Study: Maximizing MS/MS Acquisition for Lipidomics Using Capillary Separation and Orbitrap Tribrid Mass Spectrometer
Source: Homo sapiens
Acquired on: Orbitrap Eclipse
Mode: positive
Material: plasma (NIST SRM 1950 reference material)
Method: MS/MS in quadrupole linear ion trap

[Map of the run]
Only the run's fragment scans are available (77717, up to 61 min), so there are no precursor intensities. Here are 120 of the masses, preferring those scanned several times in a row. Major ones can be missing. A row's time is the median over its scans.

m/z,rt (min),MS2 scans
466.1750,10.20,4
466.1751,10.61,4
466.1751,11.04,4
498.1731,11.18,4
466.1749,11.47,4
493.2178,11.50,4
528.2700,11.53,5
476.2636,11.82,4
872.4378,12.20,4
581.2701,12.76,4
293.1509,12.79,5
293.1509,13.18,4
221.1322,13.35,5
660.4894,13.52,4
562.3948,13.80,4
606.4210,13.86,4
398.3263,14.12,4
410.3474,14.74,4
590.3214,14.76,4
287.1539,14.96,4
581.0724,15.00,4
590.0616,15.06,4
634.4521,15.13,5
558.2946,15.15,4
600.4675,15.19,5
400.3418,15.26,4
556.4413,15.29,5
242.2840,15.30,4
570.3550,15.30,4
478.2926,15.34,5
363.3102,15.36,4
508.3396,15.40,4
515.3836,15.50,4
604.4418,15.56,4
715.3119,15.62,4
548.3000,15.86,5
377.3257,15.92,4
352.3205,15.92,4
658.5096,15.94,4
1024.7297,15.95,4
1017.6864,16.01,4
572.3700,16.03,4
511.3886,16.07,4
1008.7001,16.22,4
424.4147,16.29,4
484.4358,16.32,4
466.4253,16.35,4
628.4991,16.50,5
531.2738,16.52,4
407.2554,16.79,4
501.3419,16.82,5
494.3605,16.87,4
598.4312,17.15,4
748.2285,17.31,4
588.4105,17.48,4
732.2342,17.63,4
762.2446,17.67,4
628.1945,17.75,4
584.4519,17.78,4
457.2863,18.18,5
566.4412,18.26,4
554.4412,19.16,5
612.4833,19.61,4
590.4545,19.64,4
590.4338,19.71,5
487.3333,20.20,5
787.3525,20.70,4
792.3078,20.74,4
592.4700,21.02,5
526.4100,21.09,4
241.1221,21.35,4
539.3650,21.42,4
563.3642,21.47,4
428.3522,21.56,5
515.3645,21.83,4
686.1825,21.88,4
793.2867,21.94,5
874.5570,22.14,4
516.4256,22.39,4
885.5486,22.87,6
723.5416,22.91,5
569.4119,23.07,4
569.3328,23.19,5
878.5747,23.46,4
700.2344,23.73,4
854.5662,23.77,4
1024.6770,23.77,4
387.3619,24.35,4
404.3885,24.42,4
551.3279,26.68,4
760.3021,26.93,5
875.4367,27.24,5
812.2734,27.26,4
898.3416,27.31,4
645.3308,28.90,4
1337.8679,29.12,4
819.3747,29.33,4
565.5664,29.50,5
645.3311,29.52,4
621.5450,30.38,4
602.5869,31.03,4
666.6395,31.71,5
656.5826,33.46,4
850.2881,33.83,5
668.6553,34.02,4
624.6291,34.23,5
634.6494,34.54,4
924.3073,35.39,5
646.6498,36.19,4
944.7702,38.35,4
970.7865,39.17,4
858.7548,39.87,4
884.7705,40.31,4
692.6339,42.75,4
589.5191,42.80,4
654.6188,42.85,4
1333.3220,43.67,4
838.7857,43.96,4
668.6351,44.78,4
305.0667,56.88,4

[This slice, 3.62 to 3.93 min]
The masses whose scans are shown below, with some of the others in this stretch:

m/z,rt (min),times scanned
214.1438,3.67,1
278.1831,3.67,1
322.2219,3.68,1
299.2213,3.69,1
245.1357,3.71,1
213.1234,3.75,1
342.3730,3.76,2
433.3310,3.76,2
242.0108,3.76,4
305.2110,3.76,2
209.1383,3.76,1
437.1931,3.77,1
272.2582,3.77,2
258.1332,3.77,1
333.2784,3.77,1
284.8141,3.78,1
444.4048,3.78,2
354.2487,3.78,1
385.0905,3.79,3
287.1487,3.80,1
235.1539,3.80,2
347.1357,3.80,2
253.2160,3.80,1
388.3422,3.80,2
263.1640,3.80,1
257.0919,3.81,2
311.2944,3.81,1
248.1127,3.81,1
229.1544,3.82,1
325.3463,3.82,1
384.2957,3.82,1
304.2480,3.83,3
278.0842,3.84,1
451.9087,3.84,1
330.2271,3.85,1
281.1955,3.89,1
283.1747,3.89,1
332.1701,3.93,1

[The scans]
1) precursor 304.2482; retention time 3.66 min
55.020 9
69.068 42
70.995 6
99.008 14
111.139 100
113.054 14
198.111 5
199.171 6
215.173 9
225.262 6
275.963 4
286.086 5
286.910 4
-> Ion formula probably C16H34NO4+. Another ion of the same compound would help confirm this. Much of the strong signal is not assigned to this ion.

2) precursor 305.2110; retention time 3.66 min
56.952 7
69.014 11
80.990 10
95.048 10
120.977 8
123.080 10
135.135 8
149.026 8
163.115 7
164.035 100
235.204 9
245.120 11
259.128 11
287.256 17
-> Ion formula probably C19H29O3+. Much of the strong signal is not assigned to this ion.

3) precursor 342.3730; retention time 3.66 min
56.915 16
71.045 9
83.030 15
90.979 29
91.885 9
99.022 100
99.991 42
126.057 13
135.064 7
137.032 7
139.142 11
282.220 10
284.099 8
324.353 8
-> Ion formula probably C22H48NO+. Much of the strong signal is not assigned to this ion.

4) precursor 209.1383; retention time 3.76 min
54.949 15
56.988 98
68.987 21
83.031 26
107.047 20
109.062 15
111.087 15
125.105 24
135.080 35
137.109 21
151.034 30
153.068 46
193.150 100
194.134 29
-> Unassigned.

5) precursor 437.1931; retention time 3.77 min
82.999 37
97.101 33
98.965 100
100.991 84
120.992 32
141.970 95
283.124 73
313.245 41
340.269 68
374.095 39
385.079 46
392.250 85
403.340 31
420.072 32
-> Ion formula probably C24H30NaO6+. Another ion of the same compound would help confirm this. Much of the strong signal is not assigned to this ion.

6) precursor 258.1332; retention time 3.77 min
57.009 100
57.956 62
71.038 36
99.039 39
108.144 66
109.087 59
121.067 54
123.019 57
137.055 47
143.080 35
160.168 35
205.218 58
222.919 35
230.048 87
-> Unassigned.

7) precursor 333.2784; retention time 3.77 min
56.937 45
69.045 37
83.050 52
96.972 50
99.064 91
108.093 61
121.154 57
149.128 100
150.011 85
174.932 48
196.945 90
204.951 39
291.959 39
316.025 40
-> No annotation.

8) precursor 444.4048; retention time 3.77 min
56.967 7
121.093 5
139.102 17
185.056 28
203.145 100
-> Ion formula probably C26H54NO4+. This scan alone may not settle the call.

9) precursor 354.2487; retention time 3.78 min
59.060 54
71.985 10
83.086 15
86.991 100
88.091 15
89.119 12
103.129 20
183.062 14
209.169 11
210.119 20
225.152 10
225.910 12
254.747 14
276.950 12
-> No annotation.

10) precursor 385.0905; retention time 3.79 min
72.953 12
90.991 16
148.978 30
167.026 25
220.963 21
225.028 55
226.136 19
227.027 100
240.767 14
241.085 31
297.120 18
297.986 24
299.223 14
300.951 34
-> Likely siloxane background ion. This scan alone may not settle the call. Confidence 0.93.

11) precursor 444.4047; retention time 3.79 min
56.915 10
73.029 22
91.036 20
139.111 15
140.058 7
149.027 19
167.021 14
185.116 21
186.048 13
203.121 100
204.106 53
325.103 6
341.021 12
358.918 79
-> Ion formula probably C26H54NO4+. Much of the strong signal is not assigned to this ion.

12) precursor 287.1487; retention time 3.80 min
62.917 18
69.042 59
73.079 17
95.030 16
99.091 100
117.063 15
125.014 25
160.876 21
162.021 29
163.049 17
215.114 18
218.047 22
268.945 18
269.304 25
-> No confident match or formula.

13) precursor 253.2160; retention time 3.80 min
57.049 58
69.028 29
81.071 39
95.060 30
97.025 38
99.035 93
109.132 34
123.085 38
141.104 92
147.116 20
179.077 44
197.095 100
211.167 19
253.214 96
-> Unknown.

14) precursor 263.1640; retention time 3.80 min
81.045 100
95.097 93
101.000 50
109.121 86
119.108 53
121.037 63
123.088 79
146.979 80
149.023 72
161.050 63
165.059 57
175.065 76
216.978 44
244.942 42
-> Unassigned.

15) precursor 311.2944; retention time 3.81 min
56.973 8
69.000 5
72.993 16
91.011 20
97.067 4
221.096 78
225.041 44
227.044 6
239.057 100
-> Ion formula probably C20H39O2+. Much of the strong signal is not assigned to this ion.

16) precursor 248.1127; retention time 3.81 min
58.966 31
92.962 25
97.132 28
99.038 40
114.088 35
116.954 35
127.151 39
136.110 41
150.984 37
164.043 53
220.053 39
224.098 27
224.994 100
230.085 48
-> Ion formula probably C10H18NO6+.

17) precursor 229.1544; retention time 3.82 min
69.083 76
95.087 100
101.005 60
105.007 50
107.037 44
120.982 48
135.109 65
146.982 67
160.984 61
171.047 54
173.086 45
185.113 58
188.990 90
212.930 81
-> Ion formula probably C11H21N2O3+. This scan alone may not settle the call. Much of the strong signal is not assigned to this ion.

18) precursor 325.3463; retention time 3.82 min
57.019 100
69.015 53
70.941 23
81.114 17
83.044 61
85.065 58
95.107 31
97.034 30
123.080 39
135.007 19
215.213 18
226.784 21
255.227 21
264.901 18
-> No annotation.

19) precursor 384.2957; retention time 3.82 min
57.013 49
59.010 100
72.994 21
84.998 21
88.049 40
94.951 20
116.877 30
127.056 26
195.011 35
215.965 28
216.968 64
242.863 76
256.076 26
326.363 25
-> Unknown.

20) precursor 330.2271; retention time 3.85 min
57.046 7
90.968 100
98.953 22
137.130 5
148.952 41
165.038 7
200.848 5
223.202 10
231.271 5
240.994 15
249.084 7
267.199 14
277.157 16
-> Ion formula probably C17H32NO5+. This scan alone may not settle the call. Much of the strong signal is not assigned to this ion.

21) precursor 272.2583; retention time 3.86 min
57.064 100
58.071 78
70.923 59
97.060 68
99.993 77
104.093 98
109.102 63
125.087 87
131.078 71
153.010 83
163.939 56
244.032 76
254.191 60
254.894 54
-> Ion formula probably C16H34NO2+. Much of the strong signal is not assigned to this ion.

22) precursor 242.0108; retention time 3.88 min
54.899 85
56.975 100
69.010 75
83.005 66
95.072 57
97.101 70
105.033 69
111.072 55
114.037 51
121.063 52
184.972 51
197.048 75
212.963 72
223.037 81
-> Unassigned.

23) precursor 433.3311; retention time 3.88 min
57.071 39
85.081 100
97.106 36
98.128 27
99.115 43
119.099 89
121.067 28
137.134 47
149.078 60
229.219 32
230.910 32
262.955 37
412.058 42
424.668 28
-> Ion formula probably C27H45O4+. Much of the strong signal is not assigned to this ion.

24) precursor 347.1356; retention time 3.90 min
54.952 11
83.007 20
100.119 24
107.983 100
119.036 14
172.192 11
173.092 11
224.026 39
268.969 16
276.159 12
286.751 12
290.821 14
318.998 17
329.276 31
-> No annotation.

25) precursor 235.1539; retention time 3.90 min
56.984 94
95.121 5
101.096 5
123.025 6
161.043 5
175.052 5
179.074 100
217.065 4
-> The ion is C11H23O5+. This scan alone may not settle the call.

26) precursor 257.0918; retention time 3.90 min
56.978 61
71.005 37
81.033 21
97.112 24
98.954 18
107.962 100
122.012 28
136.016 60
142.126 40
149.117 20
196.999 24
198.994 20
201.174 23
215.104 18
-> Unknown.

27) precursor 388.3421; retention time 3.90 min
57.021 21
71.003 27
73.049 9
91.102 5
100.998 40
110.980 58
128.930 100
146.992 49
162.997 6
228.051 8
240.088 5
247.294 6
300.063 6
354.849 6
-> Ion formula probably C22H46NO4+. This scan alone may not settle the call. Much of the strong signal is not assigned to this ion.

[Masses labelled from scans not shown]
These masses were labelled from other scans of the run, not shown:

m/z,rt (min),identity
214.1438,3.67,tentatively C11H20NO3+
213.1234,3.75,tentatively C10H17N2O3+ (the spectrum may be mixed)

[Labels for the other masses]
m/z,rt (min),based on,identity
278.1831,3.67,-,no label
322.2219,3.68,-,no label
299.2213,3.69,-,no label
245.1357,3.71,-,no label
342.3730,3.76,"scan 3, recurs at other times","tentatively C22H48NO+ (the spectrum may be mixed) (perhaps background, or a peak's tail)"
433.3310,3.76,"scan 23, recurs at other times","tentatively C27H45O4+ (the spectrum may be mixed) (perhaps background, or a peak's tail)"
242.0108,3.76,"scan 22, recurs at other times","no label (perhaps background, or a peak's tail)"
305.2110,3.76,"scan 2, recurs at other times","tentatively C19H29O3+ (the spectrum may be mixed) (perhaps background, or a peak's tail)"
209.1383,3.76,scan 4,no label
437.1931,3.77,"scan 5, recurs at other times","tentatively C24H30NaO6+ (the spectrum may be mixed) (perhaps background, or a peak's tail)"
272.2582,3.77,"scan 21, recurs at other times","tentatively C16H34NO2+ (the spectrum may be mixed) (perhaps background, or a peak's tail)"
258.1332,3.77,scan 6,no label
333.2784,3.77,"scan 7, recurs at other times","no label (perhaps background, or a peak's tail)"
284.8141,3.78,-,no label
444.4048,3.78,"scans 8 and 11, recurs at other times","tentatively C26H54NO4+ (perhaps background, or a peak's tail)"
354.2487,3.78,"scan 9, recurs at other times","no label (perhaps background, or a peak's tail)"
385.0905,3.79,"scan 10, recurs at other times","probably a siloxane background ion (perhaps background, or a peak's tail)"
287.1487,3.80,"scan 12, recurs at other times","no label (perhaps background, or a peak's tail)"
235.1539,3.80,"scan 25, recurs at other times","probably C11H23O5+ (perhaps background, or a peak's tail)"
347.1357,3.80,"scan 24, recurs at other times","no label (perhaps background, or a peak's tail)"
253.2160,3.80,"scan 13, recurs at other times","no label (perhaps background, or a peak's tail)"
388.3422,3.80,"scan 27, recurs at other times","tentatively C22H46NO4+ (the spectrum may be mixed) (perhaps background, or a peak's tail)"
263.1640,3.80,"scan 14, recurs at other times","no label (perhaps background, or a peak's tail)"
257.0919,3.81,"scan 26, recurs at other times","no label (perhaps background, or a peak's tail)"
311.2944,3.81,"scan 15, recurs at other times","tentatively C20H39O2+ (the spectrum may be mixed) (perhaps background, or a peak's tail)"
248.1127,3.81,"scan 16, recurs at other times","tentatively C10H18NO6+ (perhaps background, or a peak's tail)"
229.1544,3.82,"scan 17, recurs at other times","tentatively C11H21N2O3+ (the spectrum may be mixed) (perhaps background, or a peak's tail)"
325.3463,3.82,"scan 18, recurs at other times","no label (perhaps background, or a peak's tail)"
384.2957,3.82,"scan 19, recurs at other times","no label (perhaps background, or a peak's tail)"
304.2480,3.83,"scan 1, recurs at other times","tentatively C16H34NO4+ (the spectrum may be mixed) (perhaps background, or a peak's tail)"
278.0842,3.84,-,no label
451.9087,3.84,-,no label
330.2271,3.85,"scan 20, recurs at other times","tentatively C17H32NO5+ (the spectrum may be mixed) (perhaps background, or a peak's tail)"
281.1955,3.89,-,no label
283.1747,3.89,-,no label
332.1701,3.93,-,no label